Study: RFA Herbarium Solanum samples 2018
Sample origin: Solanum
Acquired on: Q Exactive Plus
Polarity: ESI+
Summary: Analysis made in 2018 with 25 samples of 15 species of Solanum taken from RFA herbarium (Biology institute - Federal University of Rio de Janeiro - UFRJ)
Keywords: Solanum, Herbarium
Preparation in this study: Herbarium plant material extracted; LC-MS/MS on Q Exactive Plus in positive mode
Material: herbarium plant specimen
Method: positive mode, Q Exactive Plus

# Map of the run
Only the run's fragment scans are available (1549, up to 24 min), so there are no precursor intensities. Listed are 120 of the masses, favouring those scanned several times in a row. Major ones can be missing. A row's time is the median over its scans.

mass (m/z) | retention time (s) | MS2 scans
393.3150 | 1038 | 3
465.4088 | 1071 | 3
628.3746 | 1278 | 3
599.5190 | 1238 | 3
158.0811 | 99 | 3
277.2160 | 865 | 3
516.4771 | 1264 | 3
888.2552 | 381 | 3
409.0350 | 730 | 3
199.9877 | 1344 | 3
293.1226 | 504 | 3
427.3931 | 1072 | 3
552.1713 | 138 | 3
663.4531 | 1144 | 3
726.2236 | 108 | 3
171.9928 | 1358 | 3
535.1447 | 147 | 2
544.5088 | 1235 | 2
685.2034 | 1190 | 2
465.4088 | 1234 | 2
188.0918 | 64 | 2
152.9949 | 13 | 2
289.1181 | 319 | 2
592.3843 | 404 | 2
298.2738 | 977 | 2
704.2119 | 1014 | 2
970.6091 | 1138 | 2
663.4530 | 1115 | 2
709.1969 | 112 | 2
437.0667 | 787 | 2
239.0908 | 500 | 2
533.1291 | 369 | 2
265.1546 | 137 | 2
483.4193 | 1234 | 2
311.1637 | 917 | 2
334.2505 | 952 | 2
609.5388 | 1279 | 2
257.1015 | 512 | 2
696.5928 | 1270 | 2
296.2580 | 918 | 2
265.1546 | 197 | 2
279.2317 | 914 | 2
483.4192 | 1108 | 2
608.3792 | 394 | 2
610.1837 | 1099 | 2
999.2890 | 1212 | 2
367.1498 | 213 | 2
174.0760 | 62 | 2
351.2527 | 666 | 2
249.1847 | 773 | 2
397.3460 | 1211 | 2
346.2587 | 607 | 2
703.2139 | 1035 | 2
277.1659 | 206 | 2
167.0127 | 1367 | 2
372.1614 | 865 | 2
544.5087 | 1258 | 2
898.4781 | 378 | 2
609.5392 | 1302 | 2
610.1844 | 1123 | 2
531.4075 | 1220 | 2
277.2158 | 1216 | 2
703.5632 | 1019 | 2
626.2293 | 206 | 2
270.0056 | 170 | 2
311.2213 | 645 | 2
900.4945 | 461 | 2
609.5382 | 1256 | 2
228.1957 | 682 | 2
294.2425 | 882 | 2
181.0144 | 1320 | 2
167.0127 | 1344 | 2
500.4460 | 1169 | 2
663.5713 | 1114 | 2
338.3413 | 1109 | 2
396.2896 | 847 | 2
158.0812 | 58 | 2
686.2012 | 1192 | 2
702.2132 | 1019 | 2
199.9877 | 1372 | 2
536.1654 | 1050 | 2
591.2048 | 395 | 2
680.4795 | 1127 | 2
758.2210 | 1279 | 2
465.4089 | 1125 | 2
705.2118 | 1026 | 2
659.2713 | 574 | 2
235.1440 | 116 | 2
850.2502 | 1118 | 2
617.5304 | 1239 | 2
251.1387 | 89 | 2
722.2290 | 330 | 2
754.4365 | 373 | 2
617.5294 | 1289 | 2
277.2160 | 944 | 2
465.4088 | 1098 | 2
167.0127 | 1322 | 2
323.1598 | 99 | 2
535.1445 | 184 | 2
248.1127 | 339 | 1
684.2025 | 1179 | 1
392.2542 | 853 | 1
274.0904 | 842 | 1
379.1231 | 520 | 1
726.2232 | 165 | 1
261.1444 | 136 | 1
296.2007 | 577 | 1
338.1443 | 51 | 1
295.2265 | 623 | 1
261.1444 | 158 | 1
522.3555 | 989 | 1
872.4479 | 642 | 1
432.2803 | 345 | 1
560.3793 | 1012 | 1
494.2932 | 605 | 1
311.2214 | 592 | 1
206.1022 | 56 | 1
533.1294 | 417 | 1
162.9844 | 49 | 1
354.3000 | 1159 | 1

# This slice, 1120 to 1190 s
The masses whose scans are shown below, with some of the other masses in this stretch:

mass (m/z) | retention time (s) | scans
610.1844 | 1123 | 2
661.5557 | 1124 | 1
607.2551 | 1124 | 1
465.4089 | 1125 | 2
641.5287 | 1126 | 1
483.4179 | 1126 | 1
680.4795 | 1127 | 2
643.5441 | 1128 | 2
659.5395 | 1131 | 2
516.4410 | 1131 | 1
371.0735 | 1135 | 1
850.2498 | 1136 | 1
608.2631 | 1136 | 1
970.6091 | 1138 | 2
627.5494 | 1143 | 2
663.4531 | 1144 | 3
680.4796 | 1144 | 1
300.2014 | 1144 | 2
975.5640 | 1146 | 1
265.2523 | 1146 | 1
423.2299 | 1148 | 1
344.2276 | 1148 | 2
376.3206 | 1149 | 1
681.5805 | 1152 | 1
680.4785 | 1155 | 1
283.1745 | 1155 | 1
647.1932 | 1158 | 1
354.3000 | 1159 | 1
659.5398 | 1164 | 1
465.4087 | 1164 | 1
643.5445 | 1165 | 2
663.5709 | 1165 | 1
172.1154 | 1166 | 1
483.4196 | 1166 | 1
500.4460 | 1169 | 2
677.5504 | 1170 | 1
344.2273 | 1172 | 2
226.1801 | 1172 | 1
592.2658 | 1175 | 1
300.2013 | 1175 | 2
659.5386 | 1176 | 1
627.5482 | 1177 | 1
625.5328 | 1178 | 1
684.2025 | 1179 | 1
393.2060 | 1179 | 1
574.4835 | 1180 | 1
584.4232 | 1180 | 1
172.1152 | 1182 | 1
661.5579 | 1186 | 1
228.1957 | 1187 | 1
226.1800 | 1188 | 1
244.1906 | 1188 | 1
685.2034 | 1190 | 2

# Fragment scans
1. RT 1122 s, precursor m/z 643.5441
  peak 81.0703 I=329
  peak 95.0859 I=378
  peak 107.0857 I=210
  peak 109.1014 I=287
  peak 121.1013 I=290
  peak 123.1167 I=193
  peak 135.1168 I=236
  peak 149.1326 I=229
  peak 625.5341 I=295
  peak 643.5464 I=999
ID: Formula only (level 4): ion C45H71O2+; adduct uncertain.

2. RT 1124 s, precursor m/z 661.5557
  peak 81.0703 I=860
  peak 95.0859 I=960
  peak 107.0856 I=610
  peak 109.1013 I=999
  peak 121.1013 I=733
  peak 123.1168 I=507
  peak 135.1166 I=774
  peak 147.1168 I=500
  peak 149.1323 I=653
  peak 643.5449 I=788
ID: Precursor ion composition C45H73O3+; no structure assigned.

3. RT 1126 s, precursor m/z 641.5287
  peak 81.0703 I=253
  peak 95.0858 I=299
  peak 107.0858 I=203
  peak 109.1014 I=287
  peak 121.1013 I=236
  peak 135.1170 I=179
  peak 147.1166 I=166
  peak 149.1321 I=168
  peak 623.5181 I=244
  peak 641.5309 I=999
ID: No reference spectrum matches. No formula scored well. Precursor loses H2O to 623.5181. Low-mass fragments fit 121.1013 C9H13+, 109.1014 C8H13+, 107.0858 C8H11+, 95.0858 C7H11+, 81.0703 C6H9+.

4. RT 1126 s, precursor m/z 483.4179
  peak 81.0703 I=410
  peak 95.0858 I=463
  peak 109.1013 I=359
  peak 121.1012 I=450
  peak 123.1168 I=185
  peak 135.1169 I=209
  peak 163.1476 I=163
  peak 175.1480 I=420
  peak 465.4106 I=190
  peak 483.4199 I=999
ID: Level 3: related to the [M+H-2H2O]+ ion of Protopanaxadiol, CC(C)=CCCC(C)(O)C1CCC2(C)C1C(O)CC1C3(C)CCC(O)C(C)(C)C3CCC12C, with +C3H6O (+58.0419 Da). Ion formula C33H55O2+. The link is tentative.

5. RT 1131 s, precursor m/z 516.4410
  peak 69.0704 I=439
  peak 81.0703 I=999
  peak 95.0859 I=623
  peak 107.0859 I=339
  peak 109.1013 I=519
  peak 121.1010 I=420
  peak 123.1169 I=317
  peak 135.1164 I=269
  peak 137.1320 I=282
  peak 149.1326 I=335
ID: Best ion formula, uncertain: C33H58NO3+.

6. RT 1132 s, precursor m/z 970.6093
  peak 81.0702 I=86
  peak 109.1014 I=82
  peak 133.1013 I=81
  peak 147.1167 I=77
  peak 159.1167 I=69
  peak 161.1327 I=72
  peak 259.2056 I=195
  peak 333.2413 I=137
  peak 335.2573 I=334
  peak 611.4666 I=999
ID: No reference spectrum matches. No formula scored well. Low-mass fragments fit 161.1327 C12H17+, 147.1167 C11H15+, 133.1013 C10H13+, 109.1014 C8H13+, 81.0702 C6H9+.

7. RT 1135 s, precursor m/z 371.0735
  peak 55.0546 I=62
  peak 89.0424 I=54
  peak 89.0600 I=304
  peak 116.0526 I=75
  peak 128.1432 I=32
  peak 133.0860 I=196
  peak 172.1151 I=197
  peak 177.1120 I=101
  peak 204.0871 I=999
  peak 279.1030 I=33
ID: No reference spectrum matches. Formula candidates: C15H19N2O5S2+, score 0.10. Low-mass fragments fit 133.0860 C6H13O3+, 89.0600 C4H9O2+, 55.0546 C4H7+.

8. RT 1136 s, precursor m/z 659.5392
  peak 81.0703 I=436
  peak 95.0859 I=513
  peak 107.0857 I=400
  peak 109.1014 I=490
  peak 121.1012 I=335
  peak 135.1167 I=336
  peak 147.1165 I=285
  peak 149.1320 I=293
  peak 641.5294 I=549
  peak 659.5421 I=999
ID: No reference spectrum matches. Formula candidates: C45H71O3+, score 0.88; C37H75N2O5S+, score 0.11. Precursor loses H2O to 641.5294. Low-mass fragments fit 135.1167 C10H15+, 109.1014 C8H13+, 107.0857 C8H11+, 95.0859 C7H11+, 81.0703 C6H9+.

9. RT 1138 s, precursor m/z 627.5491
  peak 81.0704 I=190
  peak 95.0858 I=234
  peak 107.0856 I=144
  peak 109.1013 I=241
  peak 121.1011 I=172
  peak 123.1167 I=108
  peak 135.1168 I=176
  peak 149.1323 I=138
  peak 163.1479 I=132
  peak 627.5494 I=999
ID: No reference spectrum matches. No formula scored well. Low-mass fragments fit 135.1168 C10H15+, 121.1011 C9H13+, 109.1013 C8H13+, 107.0856 C8H11+, 95.0858 C7H11+.

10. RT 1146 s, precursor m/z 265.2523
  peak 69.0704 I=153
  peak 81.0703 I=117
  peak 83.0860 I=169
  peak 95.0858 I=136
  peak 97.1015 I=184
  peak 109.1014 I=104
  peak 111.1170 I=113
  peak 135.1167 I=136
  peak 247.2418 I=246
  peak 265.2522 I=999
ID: Composition C18H33O+; not identified further. Likely class: Fatty Acyls.

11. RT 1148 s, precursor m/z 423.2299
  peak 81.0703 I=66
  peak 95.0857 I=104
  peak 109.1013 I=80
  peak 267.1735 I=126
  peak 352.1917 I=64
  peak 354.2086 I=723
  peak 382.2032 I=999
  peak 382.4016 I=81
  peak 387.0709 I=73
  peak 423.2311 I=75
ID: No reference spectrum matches. No formula scored well. Low-mass fragments fit 109.1013 C8H13+, 95.0857 C7H11+, 81.0703 C6H9+.

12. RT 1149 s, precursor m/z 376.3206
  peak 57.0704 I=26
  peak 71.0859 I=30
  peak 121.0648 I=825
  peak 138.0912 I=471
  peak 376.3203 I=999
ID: Likely N-[2-(4-hydroxyphenyl)ethyl]hexadecanamide, CCCCCCCCCCCCCCCC(=O)NCCc1ccc(O)cc1 or a close isomer (C24H41NO2, [M+H]+). Likely class: Phenols.
Structure candidates for C24H41NO2 [M+H]+, most likely first: N-[2-(4-hydroxyphenyl)ethyl]hexadecanamide, CCCCCCCCCCCCCCCC(=O)NCCc1ccc(O)cc1 (0.49) | other (0.51)

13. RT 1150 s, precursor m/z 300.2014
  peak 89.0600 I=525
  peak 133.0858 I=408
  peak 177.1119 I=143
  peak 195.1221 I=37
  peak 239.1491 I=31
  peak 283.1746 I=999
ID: [M+NH4]+ of C12H26O7: Hexaethylene glycol, OCCOCCOCCOCCOCCOCCO.
Structure candidates for C12H26O7 [M+NH4]+, most likely first: Hexaethylene glycol, OCCOCCOCCOCCOCCOCCO (0.94) | other (0.06)

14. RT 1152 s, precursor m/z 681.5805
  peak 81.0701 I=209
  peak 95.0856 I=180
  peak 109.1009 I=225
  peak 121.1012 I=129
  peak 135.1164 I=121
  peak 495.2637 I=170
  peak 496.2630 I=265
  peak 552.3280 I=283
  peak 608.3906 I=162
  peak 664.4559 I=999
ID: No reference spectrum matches. No formula scored well. Low-mass fragments fit 135.1164 C10H15+, 121.1012 C9H13+, 109.1009 C8H13+, 95.0856 C7H11+, 81.0701 C6H9+.

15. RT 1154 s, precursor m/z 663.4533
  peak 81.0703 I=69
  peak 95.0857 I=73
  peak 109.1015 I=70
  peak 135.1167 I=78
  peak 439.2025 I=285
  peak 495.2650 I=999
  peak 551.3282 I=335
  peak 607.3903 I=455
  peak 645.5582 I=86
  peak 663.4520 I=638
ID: Likely Tris(2,4-di-tert-butylphenyl)phosphate, CC(C)(C)c1ccc(OP(=O)(Oc2ccc(C(C)(C)C)cc2C(C)(C)C)Oc2ccc(C(C)(C)C)cc2C(C)(C)C)c(C(C)(C)C)c1 (C42H63O4P, [M+H]+).
Structure candidates for C42H63O4P [M+H]+, most likely first: Tris(2,4-di-tert-butylphenyl)phosphate, CC(C)(C)c1ccc(OP(=O)(Oc2ccc(C(C)(C)C)cc2C(C)(C)C)Oc2ccc(C(C)(C)C)cc2C(C)(C)C)c(C(C)(C)C)c1 (0.75) | tris(3,5-ditert-butylphenyl) phosphate, CC(C)(C)c1cc(OP(=O)(Oc2cc(C(C)(C)C)cc(C(C)(C)C)c2)Oc2cc(C(C)(C)C)cc(C(C)(C)C)c2)cc(C(C)(C)C)c1 (0.04) | other (0.21)

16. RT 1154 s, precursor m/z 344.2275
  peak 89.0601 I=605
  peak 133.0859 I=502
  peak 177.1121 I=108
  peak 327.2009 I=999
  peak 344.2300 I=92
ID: Fragment formulas: 327.2009 C14H31O8+, 177.1121 C8H17O4+, 133.0859 C6H13O3+, 89.0601 C4H9O2+. [M+NH4]+ of C14H30O8: heptaethylene glycol, OCCOCCOCCOCCOCCOCCOCCO.
Structure candidates for C14H30O8 [M+NH4]+, most likely first: heptaethylene glycol, OCCOCCOCCOCCOCCOCCOCCO (0.95) | other (0.05)

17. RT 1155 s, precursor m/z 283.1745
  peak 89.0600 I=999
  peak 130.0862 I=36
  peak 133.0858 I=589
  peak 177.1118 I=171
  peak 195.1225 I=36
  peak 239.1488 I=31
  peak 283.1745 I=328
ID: [M+H]+ of Hexaethylene glycol (C12H26O7); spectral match. OCCOCCOCCOCCOCCOCCO No standard was run, so an isomer is possible.

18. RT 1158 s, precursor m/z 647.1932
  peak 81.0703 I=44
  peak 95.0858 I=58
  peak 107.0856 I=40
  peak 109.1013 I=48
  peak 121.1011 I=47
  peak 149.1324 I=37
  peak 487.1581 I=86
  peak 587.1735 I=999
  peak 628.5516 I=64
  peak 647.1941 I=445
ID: Fragment formulas: 587.1735 C27H32NaO13+, 487.1581 C23H28NaO10+, 95.0858 C7H11+. Best ion formula, uncertain: C29H36NaO15+.

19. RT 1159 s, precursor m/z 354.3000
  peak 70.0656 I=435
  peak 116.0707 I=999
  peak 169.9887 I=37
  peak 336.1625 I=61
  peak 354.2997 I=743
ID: Fragments: 116.0707 C5H10NO2+, 70.0656 C4H8N+. Likely N-Palmitoyl proline, CCCCCCCCCCCCCCCC(=O)N1CCCC1C(=O)O or a close isomer (C21H39NO3, [M+H]+). Likely class: Carboxylic acids and derivatives.

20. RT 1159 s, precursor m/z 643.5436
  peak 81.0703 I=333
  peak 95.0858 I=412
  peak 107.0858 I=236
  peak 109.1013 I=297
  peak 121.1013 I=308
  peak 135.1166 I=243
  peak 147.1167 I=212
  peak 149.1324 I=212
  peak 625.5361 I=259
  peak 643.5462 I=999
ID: Peaks explained: 121.1013 C9H13+, 95.0858 C7H11+, 81.0703 C6H9+. Level 4: C45H71O2+.

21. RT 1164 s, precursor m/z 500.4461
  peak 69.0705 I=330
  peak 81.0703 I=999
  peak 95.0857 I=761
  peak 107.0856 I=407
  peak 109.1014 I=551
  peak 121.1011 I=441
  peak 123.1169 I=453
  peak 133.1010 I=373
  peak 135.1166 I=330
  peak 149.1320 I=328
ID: Composition C33H58NO2+; not identified further. Likely class: Prenol lipids.

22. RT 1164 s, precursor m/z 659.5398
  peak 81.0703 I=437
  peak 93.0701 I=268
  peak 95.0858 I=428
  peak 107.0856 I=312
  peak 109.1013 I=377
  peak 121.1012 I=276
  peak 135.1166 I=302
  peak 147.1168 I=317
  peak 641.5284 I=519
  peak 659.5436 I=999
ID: Level 4: C45H71O3+.

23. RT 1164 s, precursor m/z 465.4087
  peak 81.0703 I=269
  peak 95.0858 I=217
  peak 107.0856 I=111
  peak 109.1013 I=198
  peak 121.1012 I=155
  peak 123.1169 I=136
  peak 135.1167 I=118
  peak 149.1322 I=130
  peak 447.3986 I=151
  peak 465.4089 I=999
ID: Composition C33H53O+; not identified further. This ion alone may not settle the call.

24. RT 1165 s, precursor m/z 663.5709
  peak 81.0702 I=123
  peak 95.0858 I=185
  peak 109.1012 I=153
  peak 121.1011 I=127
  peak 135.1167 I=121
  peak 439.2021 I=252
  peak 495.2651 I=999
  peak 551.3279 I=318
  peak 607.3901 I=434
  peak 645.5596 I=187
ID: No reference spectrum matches. No formula scored well. Precursor loses H2O to 645.5596. Low-mass fragments fit 135.1167 C10H15+, 121.1011 C9H13+, 109.1012 C8H13+, 95.0858 C7H11+, 81.0702 C6H9+.

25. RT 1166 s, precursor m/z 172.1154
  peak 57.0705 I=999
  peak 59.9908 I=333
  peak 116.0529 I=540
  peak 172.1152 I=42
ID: Assigned product ions: 116.0529 C5H10NS+, 59.9908 CH2NS+, 57.0705 C4H9+. Ion C9H18NS+, likely [M+H]+ of C9H17NS; structure open.
Structure candidates for C9H17NS [M+H]+, most likely first: 1-isothiocyanato-2,4,4-trimethylpentane, CC(CN=C=S)CC(C)(C)C (0.14) | CC(C)CCCCCN=C=S (in silico) (0.07) | 1-isothiocyanatooctane, CCCCCCCCN=C=S (0.05) | other (0.74)

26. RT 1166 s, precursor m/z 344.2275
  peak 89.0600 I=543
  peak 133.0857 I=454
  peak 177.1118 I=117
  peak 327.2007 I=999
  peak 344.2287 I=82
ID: [M+NH4]+ of C14H30O8: heptaethylene glycol, OCCOCCOCCOCCOCCOCCOCCO. Likely class: Organooxygen compounds.
Structure candidates for C14H30O8 [M+NH4]+, most likely first: heptaethylene glycol, OCCOCCOCCOCCOCCOCCOCCO (0.94) | other (0.06)

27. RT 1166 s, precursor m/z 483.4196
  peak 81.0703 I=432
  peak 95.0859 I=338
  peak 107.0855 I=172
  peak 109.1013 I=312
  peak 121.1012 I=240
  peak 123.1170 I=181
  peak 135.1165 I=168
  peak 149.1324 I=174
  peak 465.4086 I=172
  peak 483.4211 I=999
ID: Assigned ions: 149.1324 C11H17+, 123.1170 C9H15+, 121.1012 C9H13+, 109.1013 C8H13+, 95.0859 C7H11+, 81.0703 C6H9+. Ion C33H55O2+, likely [M+H]+ of C33H54O2; structure open.

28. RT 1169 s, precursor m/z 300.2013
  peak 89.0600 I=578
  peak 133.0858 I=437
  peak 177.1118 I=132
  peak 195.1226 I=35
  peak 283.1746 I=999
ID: [M+NH4]+ of C12H26O7: Hexaethylene glycol, OCCOCCOCCOCCOCCOCCO.
Structure candidates for C12H26O7 [M+NH4]+, most likely first: Hexaethylene glycol, OCCOCCOCCOCCOCCOCCO (0.94) | other (0.06)

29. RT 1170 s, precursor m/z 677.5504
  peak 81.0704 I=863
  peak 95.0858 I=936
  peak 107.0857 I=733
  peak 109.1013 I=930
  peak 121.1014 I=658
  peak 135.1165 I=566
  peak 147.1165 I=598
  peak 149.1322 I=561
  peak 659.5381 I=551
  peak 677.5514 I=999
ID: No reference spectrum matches. No formula scored well. Low-mass fragments fit 147.1165 C11H15+, 121.1014 C9H13+, 109.1013 C8H13+, 107.0857 C8H11+, 95.0858 C7H11+.

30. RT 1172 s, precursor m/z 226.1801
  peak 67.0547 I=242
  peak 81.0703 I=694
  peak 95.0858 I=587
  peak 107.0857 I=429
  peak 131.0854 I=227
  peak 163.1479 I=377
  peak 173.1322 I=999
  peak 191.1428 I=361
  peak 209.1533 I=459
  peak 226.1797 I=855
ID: Composition C13H24NO2+; not identified further.

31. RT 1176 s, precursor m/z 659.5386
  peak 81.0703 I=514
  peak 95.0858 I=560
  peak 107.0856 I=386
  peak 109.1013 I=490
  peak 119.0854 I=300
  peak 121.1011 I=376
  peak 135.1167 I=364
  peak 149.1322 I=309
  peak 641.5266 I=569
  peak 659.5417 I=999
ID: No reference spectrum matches. Formula candidates: C38H76O6P+, score 0.29; C37H75N2O5S+, score 0.11. Low-mass fragments fit 121.1011 C9H13+, 109.1013 C8H13+, 107.0856 C8H11+, 95.0858 C7H11+, 81.0703 C6H9+.

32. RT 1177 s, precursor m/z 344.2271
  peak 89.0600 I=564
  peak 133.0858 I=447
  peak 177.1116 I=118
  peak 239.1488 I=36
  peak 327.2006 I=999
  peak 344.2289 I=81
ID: [M+NH4]+ of C14H30O8: heptaethylene glycol, OCCOCCOCCOCCOCCOCCOCCO.
Structure candidates for C14H30O8 [M+NH4]+, most likely first: heptaethylene glycol, OCCOCCOCCOCCOCCOCCOCCO (0.95) | other (0.05)

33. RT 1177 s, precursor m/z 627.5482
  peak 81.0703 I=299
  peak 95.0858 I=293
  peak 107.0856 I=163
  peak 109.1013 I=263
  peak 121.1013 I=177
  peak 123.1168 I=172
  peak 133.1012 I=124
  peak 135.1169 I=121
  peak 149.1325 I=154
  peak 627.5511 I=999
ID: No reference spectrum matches. Formula candidates: C45H71O+, score 0.45. Low-mass fragments fit 123.1168 C9H15+, 121.1013 C9H13+, 109.1013 C8H13+, 95.0858 C7H11+, 81.0703 C6H9+.

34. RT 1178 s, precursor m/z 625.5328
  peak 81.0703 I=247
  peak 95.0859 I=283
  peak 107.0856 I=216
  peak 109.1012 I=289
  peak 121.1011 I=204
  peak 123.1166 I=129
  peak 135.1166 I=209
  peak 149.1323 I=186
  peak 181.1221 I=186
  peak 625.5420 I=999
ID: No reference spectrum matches. Formula candidates: C45H69O+, score 0.34. Low-mass fragments fit 135.1166 C10H15+, 109.1012 C8H13+, 107.0856 C8H11+, 95.0859 C7H11+, 81.0703 C6H9+.

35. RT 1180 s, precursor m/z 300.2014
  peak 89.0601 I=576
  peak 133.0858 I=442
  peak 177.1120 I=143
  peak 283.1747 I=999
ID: Assigned product ions: 283.1747 C12H27O7+, 89.0601 C4H9O2+. [M+NH4]+ of C12H26O7: Hexaethylene glycol, OCCOCCOCCOCCOCCOCCO. Likely class: Organooxygen compounds.
Structure candidates for C12H26O7 [M+NH4]+, most likely first: Hexaethylene glycol, OCCOCCOCCOCCOCCOCCO (0.94) | other (0.06)

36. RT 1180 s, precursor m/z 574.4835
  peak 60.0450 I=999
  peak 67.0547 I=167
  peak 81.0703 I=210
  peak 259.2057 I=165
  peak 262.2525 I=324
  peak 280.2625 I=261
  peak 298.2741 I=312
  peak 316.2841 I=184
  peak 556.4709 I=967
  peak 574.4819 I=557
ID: Composition C36H64NO4+; not identified further.

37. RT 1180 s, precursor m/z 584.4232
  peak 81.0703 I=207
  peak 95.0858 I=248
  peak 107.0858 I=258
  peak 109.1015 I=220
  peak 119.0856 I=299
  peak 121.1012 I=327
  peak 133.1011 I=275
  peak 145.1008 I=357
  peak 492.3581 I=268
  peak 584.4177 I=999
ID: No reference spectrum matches. No formula scored well. Low-mass fragments fit 145.1008 C11H13+, 133.1011 C10H13+, 121.1012 C9H13+, 119.0856 C9H11+, 107.0858 C8H11+.

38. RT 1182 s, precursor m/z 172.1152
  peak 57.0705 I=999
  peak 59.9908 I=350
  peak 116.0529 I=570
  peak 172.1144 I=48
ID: Ion C9H18NS+, likely [M+H]+ of C9H17NS; structure open.
Structure candidates for C9H17NS [M+H]+, most likely first: 1-isothiocyanato-2,4,4-trimethylpentane, CC(CN=C=S)CC(C)(C)C (0.14) | CC(C)CCCCCN=C=S (in silico) (0.07) | 1-isothiocyanatooctane, CCCCCCCCN=C=S (0.05) | other (0.74)

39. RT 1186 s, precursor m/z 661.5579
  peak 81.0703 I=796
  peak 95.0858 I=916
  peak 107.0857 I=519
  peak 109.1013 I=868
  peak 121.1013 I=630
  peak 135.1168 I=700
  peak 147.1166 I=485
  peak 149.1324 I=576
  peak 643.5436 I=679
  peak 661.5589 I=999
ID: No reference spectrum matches. No formula scored well. Low-mass fragments fit 135.1168 C10H15+, 121.1013 C9H13+, 109.1013 C8H13+, 95.0858 C7H11+, 81.0703 C6H9+.

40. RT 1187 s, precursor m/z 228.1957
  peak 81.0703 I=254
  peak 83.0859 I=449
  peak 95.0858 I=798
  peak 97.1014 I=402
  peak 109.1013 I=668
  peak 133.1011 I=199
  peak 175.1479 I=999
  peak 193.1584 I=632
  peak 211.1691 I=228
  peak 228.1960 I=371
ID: Composition C13H26NO2+; not identified further.

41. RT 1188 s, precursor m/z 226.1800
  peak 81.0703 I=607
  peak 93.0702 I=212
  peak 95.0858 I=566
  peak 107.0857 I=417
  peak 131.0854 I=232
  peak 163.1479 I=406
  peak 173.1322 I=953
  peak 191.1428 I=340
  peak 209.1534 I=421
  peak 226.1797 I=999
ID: Assigned product ions: 209.1534 C13H21O2+, 173.1322 C13H17+, 95.0858 C7H11+, 81.0703 C6H9+. Composition C13H24NO2+; not identified further.

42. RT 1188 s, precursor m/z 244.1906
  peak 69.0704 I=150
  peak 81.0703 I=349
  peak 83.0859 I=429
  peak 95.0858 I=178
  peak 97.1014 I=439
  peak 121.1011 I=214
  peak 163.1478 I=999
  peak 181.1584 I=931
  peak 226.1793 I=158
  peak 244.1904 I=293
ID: Assigned product ions: 181.1584 C12H21O+, 163.1478 C12H19+, 121.1011 C9H13+, 97.1014 C7H13+, 83.0859 C6H11+, 81.0703 C6H9+. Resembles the [M+H]+ spectrum of Brassylic acid (O=C(O)CCCCCCCCCCCC(=O)O, m/z 245.1747); the precursor differs by +HN -O. So [M+H]+ of C13H25NO3. Most simply O replaced by NH (such as acid to amide), position undetermined. Treat the relationship as a lead only.

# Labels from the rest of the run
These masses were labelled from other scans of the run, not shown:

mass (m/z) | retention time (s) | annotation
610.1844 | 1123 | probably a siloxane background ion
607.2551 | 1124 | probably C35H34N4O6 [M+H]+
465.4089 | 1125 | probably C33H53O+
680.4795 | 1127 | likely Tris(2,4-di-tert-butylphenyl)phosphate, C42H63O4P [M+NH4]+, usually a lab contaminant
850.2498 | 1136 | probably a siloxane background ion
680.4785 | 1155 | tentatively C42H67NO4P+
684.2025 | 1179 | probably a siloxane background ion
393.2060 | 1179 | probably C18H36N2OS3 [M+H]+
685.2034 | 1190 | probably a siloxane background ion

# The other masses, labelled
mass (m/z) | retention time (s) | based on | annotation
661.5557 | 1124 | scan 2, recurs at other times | C45H73O3+ (perhaps background, or a peak's tail)
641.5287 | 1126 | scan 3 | unknown
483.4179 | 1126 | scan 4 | C33H55O2+
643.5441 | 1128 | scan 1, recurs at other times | C45H71O2+ (perhaps background, or a peak's tail)
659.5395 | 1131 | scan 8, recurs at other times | unknown (perhaps background, or a peak's tail)
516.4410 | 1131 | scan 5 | tentatively C33H58NO3+
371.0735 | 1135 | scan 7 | unknown
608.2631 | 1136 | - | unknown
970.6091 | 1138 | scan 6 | unknown
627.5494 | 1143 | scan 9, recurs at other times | unknown (perhaps background, or a peak's tail)
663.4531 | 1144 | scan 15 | likely Tris(2,4-di-tert-butylphenyl)phosphate, C42H63O4P [M+H]+, usually a lab contaminant
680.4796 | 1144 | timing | probably [M+NH4]+ of the molecule that gives 663.4531 (likely Tris(2,4-di-tert-butylphenyl)phosphate), usually a lab contaminant
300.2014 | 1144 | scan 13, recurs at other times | Hexaethylene glycol, C12H26O7 [M+NH4]+, usually a lab contaminant (perhaps background, or a peak's tail)
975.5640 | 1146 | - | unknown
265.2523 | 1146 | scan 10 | C18H33O+
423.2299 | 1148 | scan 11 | unknown
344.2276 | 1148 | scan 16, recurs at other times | heptaethylene glycol, C14H30O8 [M+NH4]+, usually a lab contaminant (perhaps background, or a peak's tail)
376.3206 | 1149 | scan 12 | likely N-[2-(4-hydroxyphenyl)ethyl]hexadecanamide or an isomer, C24H41NO2 [M+H]+
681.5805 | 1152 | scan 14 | unknown
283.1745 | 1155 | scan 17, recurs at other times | putatively Hexaethylene glycol, C12H26O7 [M+H]+, usually a lab contaminant (perhaps background, or a peak's tail)
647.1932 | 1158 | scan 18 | tentatively C29H36NaO15+
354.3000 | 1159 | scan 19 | likely N-Palmitoyl proline or an isomer, C21H39NO3 [M+H]+
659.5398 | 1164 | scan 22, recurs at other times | C45H71O3+ (perhaps background, or a peak's tail)
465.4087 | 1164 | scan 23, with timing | probably [M+H-H2O]+ of the molecule that gives 483.4196 (C33H54O2)
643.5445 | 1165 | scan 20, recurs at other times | C45H71O2+ (perhaps background, or a peak's tail)
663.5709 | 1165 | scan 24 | unknown
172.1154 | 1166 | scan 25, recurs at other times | probably C9H17NS [M+H]+ (perhaps background, or a peak's tail)
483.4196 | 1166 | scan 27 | probably C33H54O2 [M+H]+
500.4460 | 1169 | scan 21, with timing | probably [M+NH4]+ of the molecule that gives 483.4196 (C33H54O2)
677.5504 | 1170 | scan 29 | unknown
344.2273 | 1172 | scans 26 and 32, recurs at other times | heptaethylene glycol, C14H30O8 [M+NH4]+, usually a lab contaminant (perhaps background, or a peak's tail)
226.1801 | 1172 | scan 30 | C13H24NO2+
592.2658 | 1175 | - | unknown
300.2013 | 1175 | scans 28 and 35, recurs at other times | Hexaethylene glycol, C12H26O7 [M+NH4]+, usually a lab contaminant (perhaps background, or a peak's tail)
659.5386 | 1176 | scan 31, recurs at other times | unknown (perhaps background, or a peak's tail)
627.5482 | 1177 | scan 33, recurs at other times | unknown (perhaps background, or a peak's tail)
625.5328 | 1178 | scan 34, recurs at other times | unknown (perhaps background, or a peak's tail)
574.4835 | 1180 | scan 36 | C36H64NO4+
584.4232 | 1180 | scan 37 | unknown
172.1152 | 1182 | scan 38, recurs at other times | probably C9H17NS [M+H]+ (perhaps background, or a peak's tail)
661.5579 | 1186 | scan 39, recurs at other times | unknown (perhaps background, or a peak's tail)
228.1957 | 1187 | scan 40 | C13H26NO2+
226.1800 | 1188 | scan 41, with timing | probably [M+H-H2O]+ of the molecule that gives 244.1906 (C13H25NO3)
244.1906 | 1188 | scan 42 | probably C13H25NO3 [M+H]+

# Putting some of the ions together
- At 1144 s, 2 masses probably come from one molecule, likely Tris(2,4-di-tert-butylphenyl)phosphate (C42H63O4P), usually a lab contaminant: 663.4531 [M+H]+ and 680.4796 [M+NH4]+.
- At 1166 s, 3 masses probably come from one molecule, C33H54O2: 483.4196 [M+H]+, 500.4460 [M+NH4]+ and 465.4087 [M+H-H2O]+.
- At 1188 s, 2 masses probably come from one molecule, C13H25NO3: 244.1906 [M+H]+ and 226.1800 [M+H-H2O]+.